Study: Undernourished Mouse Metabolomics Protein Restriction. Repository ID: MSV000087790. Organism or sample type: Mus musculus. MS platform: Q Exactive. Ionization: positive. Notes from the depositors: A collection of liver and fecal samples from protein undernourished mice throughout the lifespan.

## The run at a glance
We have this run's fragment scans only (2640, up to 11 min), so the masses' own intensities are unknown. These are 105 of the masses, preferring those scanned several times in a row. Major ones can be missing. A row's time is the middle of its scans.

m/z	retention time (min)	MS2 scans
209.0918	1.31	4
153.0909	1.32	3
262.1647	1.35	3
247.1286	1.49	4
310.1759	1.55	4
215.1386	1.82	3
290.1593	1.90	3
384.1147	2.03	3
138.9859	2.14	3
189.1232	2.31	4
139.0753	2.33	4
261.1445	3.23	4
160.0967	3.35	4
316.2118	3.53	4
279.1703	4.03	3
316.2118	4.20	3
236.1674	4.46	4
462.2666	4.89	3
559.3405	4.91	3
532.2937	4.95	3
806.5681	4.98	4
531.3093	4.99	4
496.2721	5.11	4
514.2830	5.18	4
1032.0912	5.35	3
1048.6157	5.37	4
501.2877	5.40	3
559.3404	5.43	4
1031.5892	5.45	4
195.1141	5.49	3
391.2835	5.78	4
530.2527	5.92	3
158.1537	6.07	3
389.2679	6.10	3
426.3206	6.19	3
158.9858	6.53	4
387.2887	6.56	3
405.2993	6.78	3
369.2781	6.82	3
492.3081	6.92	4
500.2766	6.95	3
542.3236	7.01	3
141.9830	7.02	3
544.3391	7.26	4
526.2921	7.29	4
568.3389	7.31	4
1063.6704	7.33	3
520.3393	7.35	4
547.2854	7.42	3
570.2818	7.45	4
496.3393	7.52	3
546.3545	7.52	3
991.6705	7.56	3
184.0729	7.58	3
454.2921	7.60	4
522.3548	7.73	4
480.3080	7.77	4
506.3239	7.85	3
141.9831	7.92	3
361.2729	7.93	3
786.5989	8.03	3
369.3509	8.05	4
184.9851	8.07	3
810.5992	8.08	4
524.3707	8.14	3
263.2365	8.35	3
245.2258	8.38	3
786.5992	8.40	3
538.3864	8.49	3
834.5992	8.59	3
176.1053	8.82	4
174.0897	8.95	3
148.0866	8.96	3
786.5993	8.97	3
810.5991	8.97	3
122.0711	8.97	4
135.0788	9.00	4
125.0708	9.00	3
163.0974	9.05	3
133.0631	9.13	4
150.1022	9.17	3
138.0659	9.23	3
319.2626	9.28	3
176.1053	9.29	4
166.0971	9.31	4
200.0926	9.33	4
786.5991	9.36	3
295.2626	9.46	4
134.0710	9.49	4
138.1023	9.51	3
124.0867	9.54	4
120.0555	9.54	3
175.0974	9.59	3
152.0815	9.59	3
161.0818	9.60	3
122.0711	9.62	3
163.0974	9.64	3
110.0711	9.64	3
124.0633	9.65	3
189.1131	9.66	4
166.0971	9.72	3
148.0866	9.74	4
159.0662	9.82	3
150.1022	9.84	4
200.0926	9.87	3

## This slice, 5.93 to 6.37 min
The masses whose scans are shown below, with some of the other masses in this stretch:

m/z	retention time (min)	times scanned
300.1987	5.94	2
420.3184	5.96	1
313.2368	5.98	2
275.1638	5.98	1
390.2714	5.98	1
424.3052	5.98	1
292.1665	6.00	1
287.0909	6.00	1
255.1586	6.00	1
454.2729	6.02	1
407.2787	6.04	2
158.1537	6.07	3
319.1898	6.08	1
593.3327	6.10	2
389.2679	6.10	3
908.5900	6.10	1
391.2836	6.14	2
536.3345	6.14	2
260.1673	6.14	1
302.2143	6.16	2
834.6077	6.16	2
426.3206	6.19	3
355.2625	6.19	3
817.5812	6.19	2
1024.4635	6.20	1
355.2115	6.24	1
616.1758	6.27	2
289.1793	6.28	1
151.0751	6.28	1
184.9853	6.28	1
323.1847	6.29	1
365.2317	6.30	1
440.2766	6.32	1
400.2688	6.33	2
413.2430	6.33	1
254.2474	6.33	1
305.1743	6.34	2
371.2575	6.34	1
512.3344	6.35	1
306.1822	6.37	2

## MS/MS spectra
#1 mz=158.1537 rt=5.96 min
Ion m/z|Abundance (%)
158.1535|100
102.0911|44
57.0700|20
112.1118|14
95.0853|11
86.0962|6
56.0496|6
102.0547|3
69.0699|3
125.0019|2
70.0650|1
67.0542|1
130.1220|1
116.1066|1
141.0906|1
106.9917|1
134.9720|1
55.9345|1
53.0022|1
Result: Ion C9H20NO+, likely [M+H]+ of C9H19NO; structure open. Confidence 0.84.
Peaks:
- 56.0496: C3H6N+
- 57.0700: C4H9+
- 69.0699: C5H9+ (loss of C4H11NO)
- 86.0962: C5H12N+ (loss of C4H8O)
- 95.0853: C7H11+
- 102.0911: C5H12NO+ (loss of C4H8)
- 112.1118: C7H14N+ (loss of C2H6O)
- 158.1535: C9H20NO+ (precursor)
Ranked candidates for C9H19NO [M+H]+:
- N,N-dibutylformamide, CCCCN(C=O)CCCC 11%
- none of these 89%

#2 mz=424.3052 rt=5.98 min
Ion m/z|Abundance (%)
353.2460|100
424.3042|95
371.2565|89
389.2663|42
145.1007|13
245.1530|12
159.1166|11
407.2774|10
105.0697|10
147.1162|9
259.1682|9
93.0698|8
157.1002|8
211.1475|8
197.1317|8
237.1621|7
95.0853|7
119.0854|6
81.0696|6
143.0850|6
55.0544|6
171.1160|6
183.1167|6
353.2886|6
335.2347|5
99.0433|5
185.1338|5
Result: C24H38O5, [M+NH4]+: 3-Dehydrocholic acid or an isomer (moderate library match). C(CC(=O)O)C(C)C1CCC2C3C(O)CC4CC(=O)CCC4(C)C3CC(O)C12C. Compound class: Steroids and steroid derivatives.
Peaks:
- 55.0544: C4H7+
- 81.0696: C6H9+
- 93.0698: C7H9+
- 95.0853: C7H11+
- 105.0697: C8H9+
- 119.0854: C9H11+
- 143.0850: C11H11+
- 145.1007: C11H13+
- 147.1162: C11H15+
- 157.1002: C12H13+
- 159.1166: C12H15+
- 171.1160: C13H15+
- 183.1167: C14H15+
- 197.1317: C15H17+
- 211.1475: C16H19+
- 335.2347: C24H31O+
- 353.2460: C24H33O2+
- 371.2565: C24H35O3+ (loss of 2 H2O + NH3)
- 424.3042: C24H42NO5+ (precursor)

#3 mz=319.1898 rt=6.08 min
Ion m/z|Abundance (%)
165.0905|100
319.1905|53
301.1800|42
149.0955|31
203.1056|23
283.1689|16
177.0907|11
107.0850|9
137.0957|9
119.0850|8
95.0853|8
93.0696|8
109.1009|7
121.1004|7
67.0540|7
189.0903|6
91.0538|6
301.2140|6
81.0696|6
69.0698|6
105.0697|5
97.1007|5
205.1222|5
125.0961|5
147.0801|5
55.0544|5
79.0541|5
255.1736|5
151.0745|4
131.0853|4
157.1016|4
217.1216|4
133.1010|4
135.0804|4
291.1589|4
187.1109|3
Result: The ion is C19H27O4+. Confidence 1.00.
Peaks:
- 55.0544: C4H7+
- 67.0540: C5H7+
- 69.0698: C5H9+
- 79.0541: C6H7+
- 81.0696: C6H9+
- 91.0538: C7H7+
- 93.0696: C7H9+
- 95.0853: C7H11+
- 97.1007: C7H13+
- 105.0697: C8H9+
- 107.0850: C8H11+
- 109.1009: C8H13+
- 119.0850: C9H11+
- 121.1004: C9H13+
- 125.0961: C8H13O+
- 137.0957: C9H13O+
- 147.0801: C10H11O+
- 149.0955: C10H13O+
- 151.0745: C9H11O2+
- 165.0905: C10H13O2+
- 177.0907: C11H13O2+
- 189.0903: C12H13O2+
- 203.1056: C13H15O2+
- 205.1222: C13H17O2+
- 255.1736: C18H23O+ (loss of CH2O2 + H2O)
- 283.1689: C19H23O2+ (loss of 2 H2O)
- 301.1800: C19H25O3+ (loss of H2O)
- 319.1905: C19H27O4+ (precursor)

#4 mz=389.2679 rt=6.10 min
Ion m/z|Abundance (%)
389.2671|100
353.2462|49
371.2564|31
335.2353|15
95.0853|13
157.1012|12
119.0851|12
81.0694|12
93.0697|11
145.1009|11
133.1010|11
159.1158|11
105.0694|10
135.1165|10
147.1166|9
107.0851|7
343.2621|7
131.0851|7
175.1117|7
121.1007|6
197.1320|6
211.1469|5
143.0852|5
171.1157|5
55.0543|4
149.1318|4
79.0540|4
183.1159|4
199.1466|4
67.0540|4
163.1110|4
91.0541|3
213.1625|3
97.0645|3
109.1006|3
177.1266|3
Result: The ion is C24H37O4+. Confidence 1.00. Class: Steroids and steroid derivatives.
Peaks:
- 55.0543: C4H7+
- 67.0540: C5H7+
- 79.0540: C6H7+
- 81.0694: C6H9+
- 91.0541: C7H7+
- 93.0697: C7H9+
- 95.0853: C7H11+
- 97.0645: C6H9O+
- 105.0694: C8H9+
- 107.0851: C8H11+
- 109.1006: C8H13+
- 119.0851: C9H11+
- 121.1007: C9H13+
- 131.0851: C10H11+
- 133.1010: C10H13+
- 135.1165: C10H15+
- 143.0852: C11H11+
- 145.1009: C11H13+
- 147.1166: C11H15+
- 149.1318: C11H17+
- 157.1012: C12H13+
- 159.1158: C12H15+
- 163.1110: C11H15O+
- 171.1157: C13H15+
- 175.1117: C12H15O+
- 177.1266: C12H17O+
- 183.1159: C14H15+
- 197.1320: C15H17+
- 199.1466: C15H19+
- 211.1469: C16H19+
- 213.1625: C16H21+
- 335.2353: C24H31O+ (loss of 3 H2O)
- 343.2621: C23H35O2+ (loss of CH2O2)
- 353.2462: C24H33O2+ (loss of 2 H2O)
- 371.2564: C24H35O3+ (loss of H2O)
- 389.2671: C24H37O4+ (precursor)

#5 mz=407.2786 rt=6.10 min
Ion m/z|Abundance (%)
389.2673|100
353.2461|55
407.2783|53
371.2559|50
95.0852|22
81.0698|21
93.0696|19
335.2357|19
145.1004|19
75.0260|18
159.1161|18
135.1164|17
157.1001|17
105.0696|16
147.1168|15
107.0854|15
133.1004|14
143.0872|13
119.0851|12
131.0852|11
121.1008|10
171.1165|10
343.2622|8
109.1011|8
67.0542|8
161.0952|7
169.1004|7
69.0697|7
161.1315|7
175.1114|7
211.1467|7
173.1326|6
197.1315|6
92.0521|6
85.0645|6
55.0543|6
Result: Comes out with scan 2, and together they fit one molecule, C24H38O5, as [M+NH4]+ there and [M+H]+ here. The ion is then C24H39O5+.
Peaks:
- 55.0543: C4H7+
- 67.0542: C5H7+
- 69.0697: C5H9+
- 81.0698: C6H9+
- 85.0645: C5H9O+
- 93.0696: C7H9+
- 95.0852: C7H11+
- 105.0696: C8H9+
- 107.0854: C8H11+
- 109.1011: C8H13+
- 119.0851: C9H11+
- 121.1008: C9H13+
- 131.0852: C10H11+
- 133.1004: C10H13+
- 135.1164: C10H15+
- 145.1004: C11H13+
- 147.1168: C11H15+
- 157.1001: C12H13+
- 159.1161: C12H15+
- 161.0952: C11H13O+
- 161.1315: C12H17+
- 169.1004: C13H13+
- 171.1165: C13H15+
- 173.1326: C13H17+
- 175.1114: C12H15O+
- 197.1315: C15H17+
- 211.1467: C16H19+
- 335.2357: C24H31O+
- 343.2622: C23H35O2+ (loss of CH2O2 + H2O)
- 353.2461: C24H33O2+ (loss of 3 H2O)
- 371.2559: C24H35O3+ (loss of 2 H2O)
- 389.2673: C24H37O4+ (loss of H2O)
- 407.2783: C24H39O5+ (precursor)
Ranked candidates for C24H38O5 [M+H]+:
- CC(CCC(=O)O)C1CCC2C3C(=O)C(O)C4CC(O)CCC4(C)C3CCC12C 5%
- 3alpha,12beta-Dihydroxy-11-oxo-5beta-cholan-24-oic Acid, CC(CCC(=O)O)C1CCC2C3CCC4CC(O)CCC4(C)C3C(=O)C(O)C12C 4%
- CC(CCC(=O)O)C1CCC2C3C(=O)CC4CC(O)CCC4(C)C3C(O)CC12C 3%
- CC12CCC(O)CC1C(=O)CC1C2CCC2(C)C(C(CO)CCC(=O)O)CCC12 (in silico) 3%
- none of these 85%

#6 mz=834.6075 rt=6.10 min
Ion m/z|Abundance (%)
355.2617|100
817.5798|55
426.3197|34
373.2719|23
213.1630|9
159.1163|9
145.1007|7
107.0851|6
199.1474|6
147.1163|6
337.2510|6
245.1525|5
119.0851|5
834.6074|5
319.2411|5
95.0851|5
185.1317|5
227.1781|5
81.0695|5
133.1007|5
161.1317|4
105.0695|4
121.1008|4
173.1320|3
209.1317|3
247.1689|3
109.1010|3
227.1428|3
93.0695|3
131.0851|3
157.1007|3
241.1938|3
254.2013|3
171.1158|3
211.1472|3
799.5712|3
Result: Tentatively cholic acid, CC(CCC(=O)O)C1CCC2C3C(O)CC4CC(O)CCC4(C)C3CC(O)C12C (C24H40O5, [2M+NH4]+). Confidence 0.53. Class: Steroids and steroid derivatives. This ion alone may not settle the call.
Peaks:
- 81.0695: C6H9+
- 95.0851: C7H11+
- 105.0695: C8H9+
- 107.0851: C8H11+
- 119.0851: C9H11+
- 133.1007: C10H13+
- 145.1007: C11H13+
- 147.1163: C11H15+
- 159.1163: C12H15+
- 161.1317: C12H17+
- 185.1317: C14H17+
- 199.1474: C15H19+
- 213.1630: C16H21+
- 227.1781: C17H23+
- 245.1525: C16H21O2+
- 319.2411: C24H31+
- 337.2510: C24H33O+
- 355.2617: C24H35O2+
- 373.2719: C24H37O3+
- 426.3197: C24H44NO5+
- 817.5798: C48H81O10+ (loss of NH3)
- 834.6074: C48H84NO10+ (precursor)

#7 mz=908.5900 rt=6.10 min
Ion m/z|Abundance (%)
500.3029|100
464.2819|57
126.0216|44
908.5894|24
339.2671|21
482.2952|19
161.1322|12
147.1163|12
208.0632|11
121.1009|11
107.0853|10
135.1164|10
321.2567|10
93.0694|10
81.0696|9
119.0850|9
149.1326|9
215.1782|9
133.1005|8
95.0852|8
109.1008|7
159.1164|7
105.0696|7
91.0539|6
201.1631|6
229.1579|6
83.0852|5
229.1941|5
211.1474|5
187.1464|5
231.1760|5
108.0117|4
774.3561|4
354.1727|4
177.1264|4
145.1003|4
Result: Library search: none. Formula: undetermined. Fragments with one fitting formula: 161.1322 C12H17+, 159.1164 C12H15+, 149.1326 C11H17+, 147.1163 C11H15+, 135.1164 C10H15+, 133.1005 C10H13+, 121.1009 C9H13+, 119.0850 C9H11+, 109.1008 C8H13+, 107.0853 C8H11+, 105.0696 C8H9+, 95.0852 C7H11+, 93.0694 C7H9+, 91.0539 C7H7+, 83.0852 C6H11+, 81.0696 C6H9+.

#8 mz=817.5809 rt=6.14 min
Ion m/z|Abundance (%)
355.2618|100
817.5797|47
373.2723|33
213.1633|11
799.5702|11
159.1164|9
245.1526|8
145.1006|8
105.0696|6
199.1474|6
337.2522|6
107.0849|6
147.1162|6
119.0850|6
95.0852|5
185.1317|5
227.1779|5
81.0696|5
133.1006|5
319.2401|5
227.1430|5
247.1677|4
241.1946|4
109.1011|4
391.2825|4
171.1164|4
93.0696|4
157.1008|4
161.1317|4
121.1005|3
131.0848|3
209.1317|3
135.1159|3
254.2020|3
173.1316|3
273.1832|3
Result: Comes out with scan 6, and the two masses fit one molecule, C24H40O5, as [2M+NH4]+ there and [2M+H]+ here. That would make the ion C48H81O10+.
Peaks:
- 81.0696: C6H9+
- 95.0852: C7H11+
- 105.0696: C8H9+
- 107.0849: C8H11+
- 109.1011: C8H13+
- 119.0850: C9H11+
- 133.1006: C10H13+
- 145.1006: C11H13+
- 147.1162: C11H15+
- 159.1164: C12H15+
- 185.1317: C14H17+
- 199.1474: C15H19+
- 213.1633: C16H21+
- 227.1430: C16H19O+
- 227.1779: C17H23+
- 241.1946: C18H25+
- 245.1526: C16H21O2+
- 247.1677: C16H23O2+
- 319.2401: C24H31+
- 337.2522: C24H33O+
- 355.2618: C24H35O2+
- 373.2723: C24H37O3+
- 799.5702: C48H79O9+ (loss of H2O)
- 817.5797: C48H81O10+ (precursor)

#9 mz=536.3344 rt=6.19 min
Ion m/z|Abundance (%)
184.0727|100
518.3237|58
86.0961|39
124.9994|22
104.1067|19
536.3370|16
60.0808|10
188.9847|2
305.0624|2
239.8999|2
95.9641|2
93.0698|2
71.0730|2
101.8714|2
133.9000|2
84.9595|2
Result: Tentatively the lipid LPC 18:2;O (C26H50NO8P, [M+H]+). Confidence 0.93.
Peaks:
- 60.0808: C3H10N+
- 86.0961: C5H12N+
- 104.1067: C5H14NO+
- 124.9994: C2H6O4P+
- 184.0727: C5H15NO4P+
- 518.3237: C26H49NO7P+ (loss of H2O)
- 536.3370: C26H51NO8P+ (precursor)

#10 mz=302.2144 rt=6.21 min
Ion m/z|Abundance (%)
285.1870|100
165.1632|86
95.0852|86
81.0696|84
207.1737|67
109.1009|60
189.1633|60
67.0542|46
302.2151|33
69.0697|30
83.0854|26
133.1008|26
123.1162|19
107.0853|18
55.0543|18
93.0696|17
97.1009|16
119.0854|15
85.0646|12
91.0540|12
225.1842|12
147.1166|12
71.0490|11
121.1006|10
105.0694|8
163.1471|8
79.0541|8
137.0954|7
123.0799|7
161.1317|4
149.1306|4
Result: Ion formula probably C16H32NO2S+. Confidence 0.81.
Peaks:
- 55.0543: C4H7+
- 67.0542: C5H7+
- 69.0697: C5H9+
- 71.0490: C4H7O+
- 79.0541: C6H7+
- 81.0696: C6H9+
- 83.0854: C6H11+
- 85.0646: C5H9O+
- 91.0540: C7H7+
- 93.0696: C7H9+
- 95.0852: C7H11+
- 97.1009: C7H13+
- 105.0694: C8H9+
- 107.0853: C8H11+
- 109.1009: C8H13+
- 119.0854: C9H11+
- 121.1006: C9H13+
- 123.0799: C8H11O+
- 123.1162: C9H15+
- 133.1008: C10H13+
- 137.0954: C9H13O+
- 147.1166: C11H15+
- 161.1317: C12H17+
- 163.1471: C12H19+
- 165.1632: C12H21+
- 189.1633: C14H21+
- 207.1737: C14H23O+
- 225.1842: C14H25O2+ (loss of C2H7NS)
- 285.1870: C16H29O2S+ (loss of NH3)
- 302.2151: C16H32NO2S+ (precursor)

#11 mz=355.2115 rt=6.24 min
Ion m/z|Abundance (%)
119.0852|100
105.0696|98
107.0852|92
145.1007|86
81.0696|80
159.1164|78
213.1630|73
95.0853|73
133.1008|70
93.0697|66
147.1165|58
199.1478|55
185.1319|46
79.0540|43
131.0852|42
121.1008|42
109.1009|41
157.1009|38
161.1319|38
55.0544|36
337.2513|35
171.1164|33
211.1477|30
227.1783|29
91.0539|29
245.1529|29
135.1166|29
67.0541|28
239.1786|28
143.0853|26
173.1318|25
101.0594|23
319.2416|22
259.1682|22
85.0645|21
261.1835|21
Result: Ion formula probably C19H31O6+. Confidence 0.85.
Peaks:
- 55.0544: C4H7+
- 67.0541: C5H7+
- 79.0540: C6H7+
- 81.0696: C6H9+
- 85.0645: C5H9O+
- 91.0539: C7H7+
- 93.0697: C7H9+
- 95.0853: C7H11+
- 101.0594: C5H9O2+
- 105.0696: C8H9+
- 107.0852: C8H11+
- 109.1009: C8H13+
- 119.0852: C9H11+
- 121.1008: C9H13+
- 131.0852: C10H11+
- 133.1008: C10H13+
- 135.1166: C10H15+
- 143.0853: C11H11+
- 145.1007: C11H13+
- 147.1165: C11H15+
- 157.1009: C12H13+
- 159.1164: C12H15+
- 161.1319: C12H17+
- 171.1164: C13H15+
- 173.1318: C13H17+
- 185.1319: C14H17+
- 211.1477: C16H19+
- 213.1630: C16H21+
- 227.1783: C17H23+
- 239.1786: C18H23+
- 245.1529: C16H21O2+
- 259.1682: C17H23O2+
- 261.1835: C17H25O2+ (loss of C2H6O4)

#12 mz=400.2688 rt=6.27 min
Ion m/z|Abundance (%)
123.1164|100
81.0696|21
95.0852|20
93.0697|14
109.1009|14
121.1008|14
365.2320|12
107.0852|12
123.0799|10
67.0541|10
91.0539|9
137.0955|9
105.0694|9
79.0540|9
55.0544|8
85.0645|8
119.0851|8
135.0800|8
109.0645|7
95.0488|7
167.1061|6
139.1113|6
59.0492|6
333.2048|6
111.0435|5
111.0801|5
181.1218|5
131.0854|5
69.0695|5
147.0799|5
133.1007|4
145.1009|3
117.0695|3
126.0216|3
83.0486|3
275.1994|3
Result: The ion is C21H38NO6+. Confidence 0.99.
Peaks:
- 55.0544: C4H7+
- 59.0492: C3H7O+
- 67.0541: C5H7+
- 69.0695: C5H9+
- 79.0540: C6H7+
- 81.0696: C6H9+
- 85.0645: C5H9O+
- 91.0539: C7H7+
- 93.0697: C7H9+
- 95.0488: C6H7O+
- 95.0852: C7H11+
- 105.0694: C8H9+
- 107.0852: C8H11+
- 109.0645: C7H9O+
- 109.1009: C8H13+
- 111.0435: C6H7O2+
- 111.0801: C7H11O+
- 119.0851: C9H11+
- 121.1008: C9H13+
- 123.0799: C8H11O+
- 123.1164: C9H15+
- 131.0854: C10H11+
- 135.0800: C9H11O+
- 137.0955: C9H13O+
- 139.1113: C9H15O+
- 147.0799: C10H11O+
- 167.1061: C10H15O2+
- 181.1218: C11H17O2+
- 333.2048: C20H29O4+
- 365.2320: C21H33O5+ (loss of H2O + NH3)

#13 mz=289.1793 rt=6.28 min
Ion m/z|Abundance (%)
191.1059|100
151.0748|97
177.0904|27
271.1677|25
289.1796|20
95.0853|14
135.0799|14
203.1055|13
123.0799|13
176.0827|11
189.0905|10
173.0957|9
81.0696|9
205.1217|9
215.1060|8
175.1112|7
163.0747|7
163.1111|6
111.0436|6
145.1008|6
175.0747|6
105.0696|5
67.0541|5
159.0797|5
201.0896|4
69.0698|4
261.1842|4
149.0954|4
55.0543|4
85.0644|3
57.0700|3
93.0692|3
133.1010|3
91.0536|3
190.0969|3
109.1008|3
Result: The ion is C18H25O3+. Confidence 0.99.
Peaks:
- 67.0541: C5H7+
- 69.0698: C5H9+
- 81.0696: C6H9+
- 95.0853: C7H11+
- 105.0696: C8H9+
- 111.0436: C6H7O2+
- 123.0799: C8H11O+
- 135.0799: C9H11O+
- 145.1008: C11H13+
- 149.0954: C10H13O+
- 151.0748: C9H11O2+
- 159.0797: C11H11O+
- 163.0747: C10H11O2+
- 163.1111: C11H15O+
- 173.0957: C12H13O+
- 175.0747: C11H11O2+
- 175.1112: C12H15O+
- 176.0827: C11H12O2+•
- 177.0904: C11H13O2+
- 189.0905: C12H13O2+
- 191.1059: C12H15O2+ (loss of C6H10O)
- 201.0896: C13H13O2+ (loss of C5H12O)
- 203.1055: C13H15O2+ (loss of C5H10O)
- 205.1217: C13H17O2+ (loss of C5H8O)
- 215.1060: C14H15O2+ (loss of C4H10O)
- 261.1842: C17H25O2+ (loss of CO)
- 271.1677: C18H23O2+ (loss of H2O)
- 289.1796: C18H25O3+ (precursor)

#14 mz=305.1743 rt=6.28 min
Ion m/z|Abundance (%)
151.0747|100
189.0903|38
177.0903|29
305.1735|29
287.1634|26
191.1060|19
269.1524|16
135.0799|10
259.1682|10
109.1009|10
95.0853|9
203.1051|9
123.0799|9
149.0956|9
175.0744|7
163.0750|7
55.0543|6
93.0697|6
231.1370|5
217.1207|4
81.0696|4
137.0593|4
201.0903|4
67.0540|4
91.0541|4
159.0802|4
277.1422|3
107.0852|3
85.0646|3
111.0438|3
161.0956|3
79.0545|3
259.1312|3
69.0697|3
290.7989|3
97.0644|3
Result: The ion is C18H25O4+. Confidence 1.00. Class: Benzopyrans.
Peaks:
- 55.0543: C4H7+
- 93.0697: C7H9+
- 95.0853: C7H11+
- 109.1009: C8H13+
- 123.0799: C8H11O+
- 135.0799: C9H11O+
- 149.0956: C10H13O+
- 151.0747: C9H11O2+
- 163.0750: C10H11O2+
- 175.0744: C11H11O2+
- 177.0903: C11H13O2+
- 189.0903: C12H13O2+
- 191.1060: C12H15O2+
- 203.1051: C13H15O2+
- 231.1370: C15H19O2+ (loss of C3H6O2)
- 259.1682: C17H23O2+ (loss of CH2O2)
- 269.1524: C18H21O2+ (loss of 2 H2O)
- 287.1634: C18H23O3+ (loss of H2O)
- 305.1735: C18H25O4+ (precursor)

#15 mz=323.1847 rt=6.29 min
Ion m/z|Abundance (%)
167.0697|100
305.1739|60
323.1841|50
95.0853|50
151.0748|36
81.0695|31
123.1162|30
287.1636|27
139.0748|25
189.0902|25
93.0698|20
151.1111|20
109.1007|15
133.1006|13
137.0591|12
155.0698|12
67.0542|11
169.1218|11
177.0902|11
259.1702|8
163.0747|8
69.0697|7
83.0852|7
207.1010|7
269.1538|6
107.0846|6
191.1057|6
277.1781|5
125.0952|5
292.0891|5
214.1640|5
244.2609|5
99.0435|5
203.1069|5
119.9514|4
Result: The ion is C18H27O5+. Confidence 0.98.
Peaks:
- 67.0542: C5H7+
- 69.0697: C5H9+
- 81.0695: C6H9+
- 83.0852: C6H11+
- 93.0698: C7H9+
- 95.0853: C7H11+
- 99.0435: C5H7O2+
- 107.0846: C8H11+
- 109.1007: C8H13+
- 123.1162: C9H15+
- 125.0952: C8H13O+
- 133.1006: C10H13+
- 137.0591: C8H9O2+
- 139.0748: C8H11O2+
- 151.0748: C9H11O2+
- 151.1111: C10H15O+
- 155.0698: C8H11O3+
- 163.0747: C10H11O2+
- 167.0697: C9H11O3+
- 169.1218: C10H17O2+
- 177.0902: C11H13O2+
- 189.0902: C12H13O2+
- 191.1057: C12H15O2+
- 203.1069: C13H15O2+
- 207.1010: C12H15O3+
- 269.1538: C18H21O2+ (loss of 3 H2O)
- 277.1781: C17H25O3+ (loss of CH2O2)
- 287.1636: C18H23O3+ (loss of 2 H2O)
- 305.1739: C18H25O4+ (loss of H2O)
- 323.1841: C18H27O5+ (precursor)

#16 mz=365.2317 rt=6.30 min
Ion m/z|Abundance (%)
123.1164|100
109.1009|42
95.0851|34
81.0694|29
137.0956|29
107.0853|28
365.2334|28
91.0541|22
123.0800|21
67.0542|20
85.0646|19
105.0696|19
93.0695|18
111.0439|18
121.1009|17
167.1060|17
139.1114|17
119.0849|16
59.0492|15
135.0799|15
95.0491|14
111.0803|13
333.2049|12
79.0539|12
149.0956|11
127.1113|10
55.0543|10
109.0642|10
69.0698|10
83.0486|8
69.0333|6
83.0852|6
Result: The ion is C21H33O5+. Confidence 0.99.
Peaks:
- 55.0543: C4H7+
- 59.0492: C3H7O+
- 67.0542: C5H7+
- 69.0333: C4H5O+
- 69.0698: C5H9+
- 79.0539: C6H7+
- 81.0694: C6H9+
- 83.0486: C5H7O+
- 83.0852: C6H11+
- 85.0646: C5H9O+
- 91.0541: C7H7+
- 93.0695: C7H9+
- 95.0491: C6H7O+
- 95.0851: C7H11+
- 105.0696: C8H9+
- 107.0853: C8H11+
- 109.0642: C7H9O+
- 109.1009: C8H13+
- 111.0439: C6H7O2+
- 111.0803: C7H11O+
- 119.0849: C9H11+
- 121.1009: C9H13+
- 123.0800: C8H11O+
- 123.1164: C9H15+
- 127.1113: C8H15O+
- 135.0799: C9H11O+
- 137.0956: C9H13O+
- 139.1114: C9H15O+
- 149.0956: C10H13O+
- 167.1060: C10H15O2+
- 333.2049: C20H29O4+ (loss of CH4O)
- 365.2334: C21H33O5+ (precursor)

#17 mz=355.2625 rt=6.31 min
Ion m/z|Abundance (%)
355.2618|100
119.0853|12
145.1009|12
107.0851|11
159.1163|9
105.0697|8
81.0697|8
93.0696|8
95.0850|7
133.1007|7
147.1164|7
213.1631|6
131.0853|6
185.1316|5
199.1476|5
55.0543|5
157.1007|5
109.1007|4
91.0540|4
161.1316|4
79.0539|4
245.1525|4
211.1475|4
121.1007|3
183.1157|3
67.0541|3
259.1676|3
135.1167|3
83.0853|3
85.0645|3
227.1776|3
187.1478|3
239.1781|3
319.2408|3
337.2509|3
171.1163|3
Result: The ion is C24H35O2+. Confidence 1.00. Class: Steroids and steroid derivatives. May be an in-source fragment.
Peaks:
- 55.0543: C4H7+
- 67.0541: C5H7+
- 79.0539: C6H7+
- 81.0697: C6H9+
- 83.0853: C6H11+
- 85.0645: C5H9O+
- 91.0540: C7H7+
- 93.0696: C7H9+
- 95.0850: C7H11+
- 105.0697: C8H9+
- 107.0851: C8H11+
- 109.1007: C8H13+
- 119.0853: C9H11+
- 121.1007: C9H13+
- 131.0853: C10H11+
- 133.1007: C10H13+
- 135.1167: C10H15+
- 145.1009: C11H13+
- 147.1164: C11H15+
- 157.1007: C12H13+
- 159.1163: C12H15+
- 161.1316: C12H17+
- 171.1163: C13H15+
- 183.1157: C14H15+
- 185.1316: C14H17+
- 187.1478: C14H19+
- 199.1476: C15H19+
- 211.1475: C16H19+
- 213.1631: C16H21+
- 239.1781: C18H23+
- 245.1525: C16H21O2+
- 259.1676: C17H23O2+ (loss of C7H12)
- 319.2408: C24H31+ (loss of 2 H2O)
- 337.2509: C24H33O+ (loss of H2O)
- 355.2618: C24H35O2+ (precursor)

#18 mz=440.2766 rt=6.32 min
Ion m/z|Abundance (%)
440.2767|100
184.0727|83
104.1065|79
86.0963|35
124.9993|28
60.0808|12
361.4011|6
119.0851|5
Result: lysophosphatidylcholine; LPC 12:0; C20H42NO7P; [M+H]+. The spectrum gives chain length, not branching or attachment site.
Peaks:
- 60.0808: C3H10N+
- 86.0963: C5H12N+
- 104.1065: C5H14NO+
- 119.0851: C9H11+
- 124.9993: C2H6O4P+
- 184.0727: C5H15NO4P+
- 440.2767: C20H43NO7P+ (precursor)

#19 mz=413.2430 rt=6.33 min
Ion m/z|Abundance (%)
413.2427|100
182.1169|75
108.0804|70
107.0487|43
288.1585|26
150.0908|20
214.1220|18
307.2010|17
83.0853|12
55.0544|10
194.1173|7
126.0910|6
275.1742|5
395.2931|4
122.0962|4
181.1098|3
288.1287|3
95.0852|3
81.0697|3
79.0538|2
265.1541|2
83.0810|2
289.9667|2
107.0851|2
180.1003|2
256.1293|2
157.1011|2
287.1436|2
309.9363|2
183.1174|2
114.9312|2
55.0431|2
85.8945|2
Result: Ion C24H33N2O4+, likely [M+H]+ of C24H32N2O4; structure open. Confidence 0.81.
Peaks:
- 55.0544: C4H7+
- 83.0853: C6H11+
- 107.0487: C7H7O+
- 108.0804: C7H10N+
- 122.0962: C8H12N+
- 126.0910: C7H12NO+
- 150.0908: C9H12NO+
- 182.1169: C10H16NO2+
- 194.1173: C11H16NO2+
- 214.1220: C14H16NO+
- 275.1742: C16H23N2O2+
- 288.1585: C17H22NO3+
- 307.2010: C17H27N2O3+
- 413.2427: C24H33N2O4+ (precursor)

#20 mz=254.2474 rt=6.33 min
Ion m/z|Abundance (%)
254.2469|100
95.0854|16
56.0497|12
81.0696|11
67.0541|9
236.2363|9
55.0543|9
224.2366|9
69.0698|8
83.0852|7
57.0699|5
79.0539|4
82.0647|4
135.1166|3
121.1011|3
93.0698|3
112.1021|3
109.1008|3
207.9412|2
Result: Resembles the [M+H]+ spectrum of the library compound (CCCCCCCCCCCCCC(=O)CN, m/z 242.2478); the precursor differs by +C. Ion C16H32NO+, neutral C16H31NO. The scaffold is a hypothesis.
Peaks:
- 55.0543: C4H7+
- 56.0497: C3H6N+
- 57.0699: C4H9+
- 67.0541: C5H7+
- 69.0698: C5H9+
- 79.0539: C6H7+
- 81.0696: C6H9+
- 82.0647: C5H8N+
- 83.0852: C6H11+
- 93.0698: C7H9+
- 95.0854: C7H11+
- 109.1008: C8H13+
- 121.1011: C9H13+
- 135.1166: C10H15+
- 224.2366: C15H30N+ (loss of CH2O)
- 236.2363: C16H30N+ (loss of H2O)
- 254.2469: C16H32NO+ (precursor)

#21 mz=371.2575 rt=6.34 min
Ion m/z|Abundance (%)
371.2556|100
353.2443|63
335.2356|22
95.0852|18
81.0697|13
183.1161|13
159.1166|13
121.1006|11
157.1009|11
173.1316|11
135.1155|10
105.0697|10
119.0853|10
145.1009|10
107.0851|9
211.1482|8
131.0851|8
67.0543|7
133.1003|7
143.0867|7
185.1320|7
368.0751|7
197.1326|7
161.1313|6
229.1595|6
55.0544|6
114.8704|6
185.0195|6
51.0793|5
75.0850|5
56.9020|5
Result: The ion is C24H35O3+. Confidence 1.00. Class: Steroids and steroid derivatives.
Peaks:
- 55.0544: C4H7+
- 67.0543: C5H7+
- 81.0697: C6H9+
- 95.0852: C7H11+
- 105.0697: C8H9+
- 107.0851: C8H11+
- 119.0853: C9H11+
- 121.1006: C9H13+
- 131.0851: C10H11+
- 133.1003: C10H13+
- 135.1155: C10H15+
- 145.1009: C11H13+
- 157.1009: C12H13+
- 159.1166: C12H15+
- 161.1313: C12H17+
- 173.1316: C13H17+
- 183.1161: C14H15+
- 185.1320: C14H17+
- 197.1326: C15H17+
- 211.1482: C16H19+
- 335.2356: C24H31O+ (loss of 2 H2O)
- 371.2556: C24H35O3+ (precursor)

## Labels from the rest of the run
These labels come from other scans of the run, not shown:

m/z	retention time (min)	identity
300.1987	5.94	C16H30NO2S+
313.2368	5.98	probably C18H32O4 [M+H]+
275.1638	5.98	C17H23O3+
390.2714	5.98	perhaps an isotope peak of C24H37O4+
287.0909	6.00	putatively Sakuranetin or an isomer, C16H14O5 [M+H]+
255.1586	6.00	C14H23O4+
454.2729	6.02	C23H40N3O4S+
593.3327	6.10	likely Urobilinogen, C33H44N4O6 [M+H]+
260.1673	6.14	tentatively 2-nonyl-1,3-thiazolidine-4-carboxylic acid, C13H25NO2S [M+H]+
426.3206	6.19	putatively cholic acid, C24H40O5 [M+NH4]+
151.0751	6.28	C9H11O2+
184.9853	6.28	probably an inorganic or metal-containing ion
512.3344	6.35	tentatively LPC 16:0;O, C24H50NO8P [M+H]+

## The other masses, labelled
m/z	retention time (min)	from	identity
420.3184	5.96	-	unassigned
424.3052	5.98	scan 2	tentatively 3-Dehydrocholic acid or an isomer, C24H38O5 [M+NH4]+
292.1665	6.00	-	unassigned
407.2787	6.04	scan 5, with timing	probably [M+H]+ of the molecule that gives 424.3052 (tentatively 3-Dehydrocholic acid or an isomer)
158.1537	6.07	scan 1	probably C9H19NO [M+H]+
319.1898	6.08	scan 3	C19H27O4+
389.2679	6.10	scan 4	C24H37O4+
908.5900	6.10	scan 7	unassigned
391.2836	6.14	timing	probably [M+H-H2O]+ of the molecule that gives 426.3206 (putatively cholic acid)
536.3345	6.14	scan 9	tentatively LPC 18:2;O, C26H50NO8P [M+H]+
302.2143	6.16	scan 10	tentatively C16H32NO2S+
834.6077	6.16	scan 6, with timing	probably [2M+NH4]+ of the molecule that gives 426.3206 (putatively cholic acid)
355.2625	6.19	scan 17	C24H35O2+
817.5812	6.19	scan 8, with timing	probably [2M+H]+ of the molecule that gives 426.3206 (putatively cholic acid)
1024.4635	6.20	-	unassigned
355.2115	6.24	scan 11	tentatively C19H31O6+
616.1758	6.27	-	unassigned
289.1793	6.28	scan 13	C18H25O3+
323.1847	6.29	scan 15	C18H27O5+
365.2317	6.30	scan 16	C21H33O5+
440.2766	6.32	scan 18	LPC 12:0, C20H42NO7P [M+H]+
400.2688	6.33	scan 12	C21H38NO6+
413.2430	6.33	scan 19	probably C24H32N2O4 [M+H]+
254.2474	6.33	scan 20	probably C16H31NO [M+H]+
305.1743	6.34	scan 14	C18H25O4+
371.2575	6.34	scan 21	C24H35O3+
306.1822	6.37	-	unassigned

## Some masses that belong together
- At 5.98 min, 2 masses probably come from one molecule, tentatively 3-Dehydrocholic acid or an isomer (C24H38O5): 424.3052 [M+NH4]+ and 407.2787 [M+H]+.
- At 6.19 min, 4 masses probably come from one molecule, putatively cholic acid (C24H40O5): 426.3206 [M+NH4]+, 391.2836 [M+H-H2O]+, 817.5812 [2M+H]+ and 834.6077 [2M+NH4]+.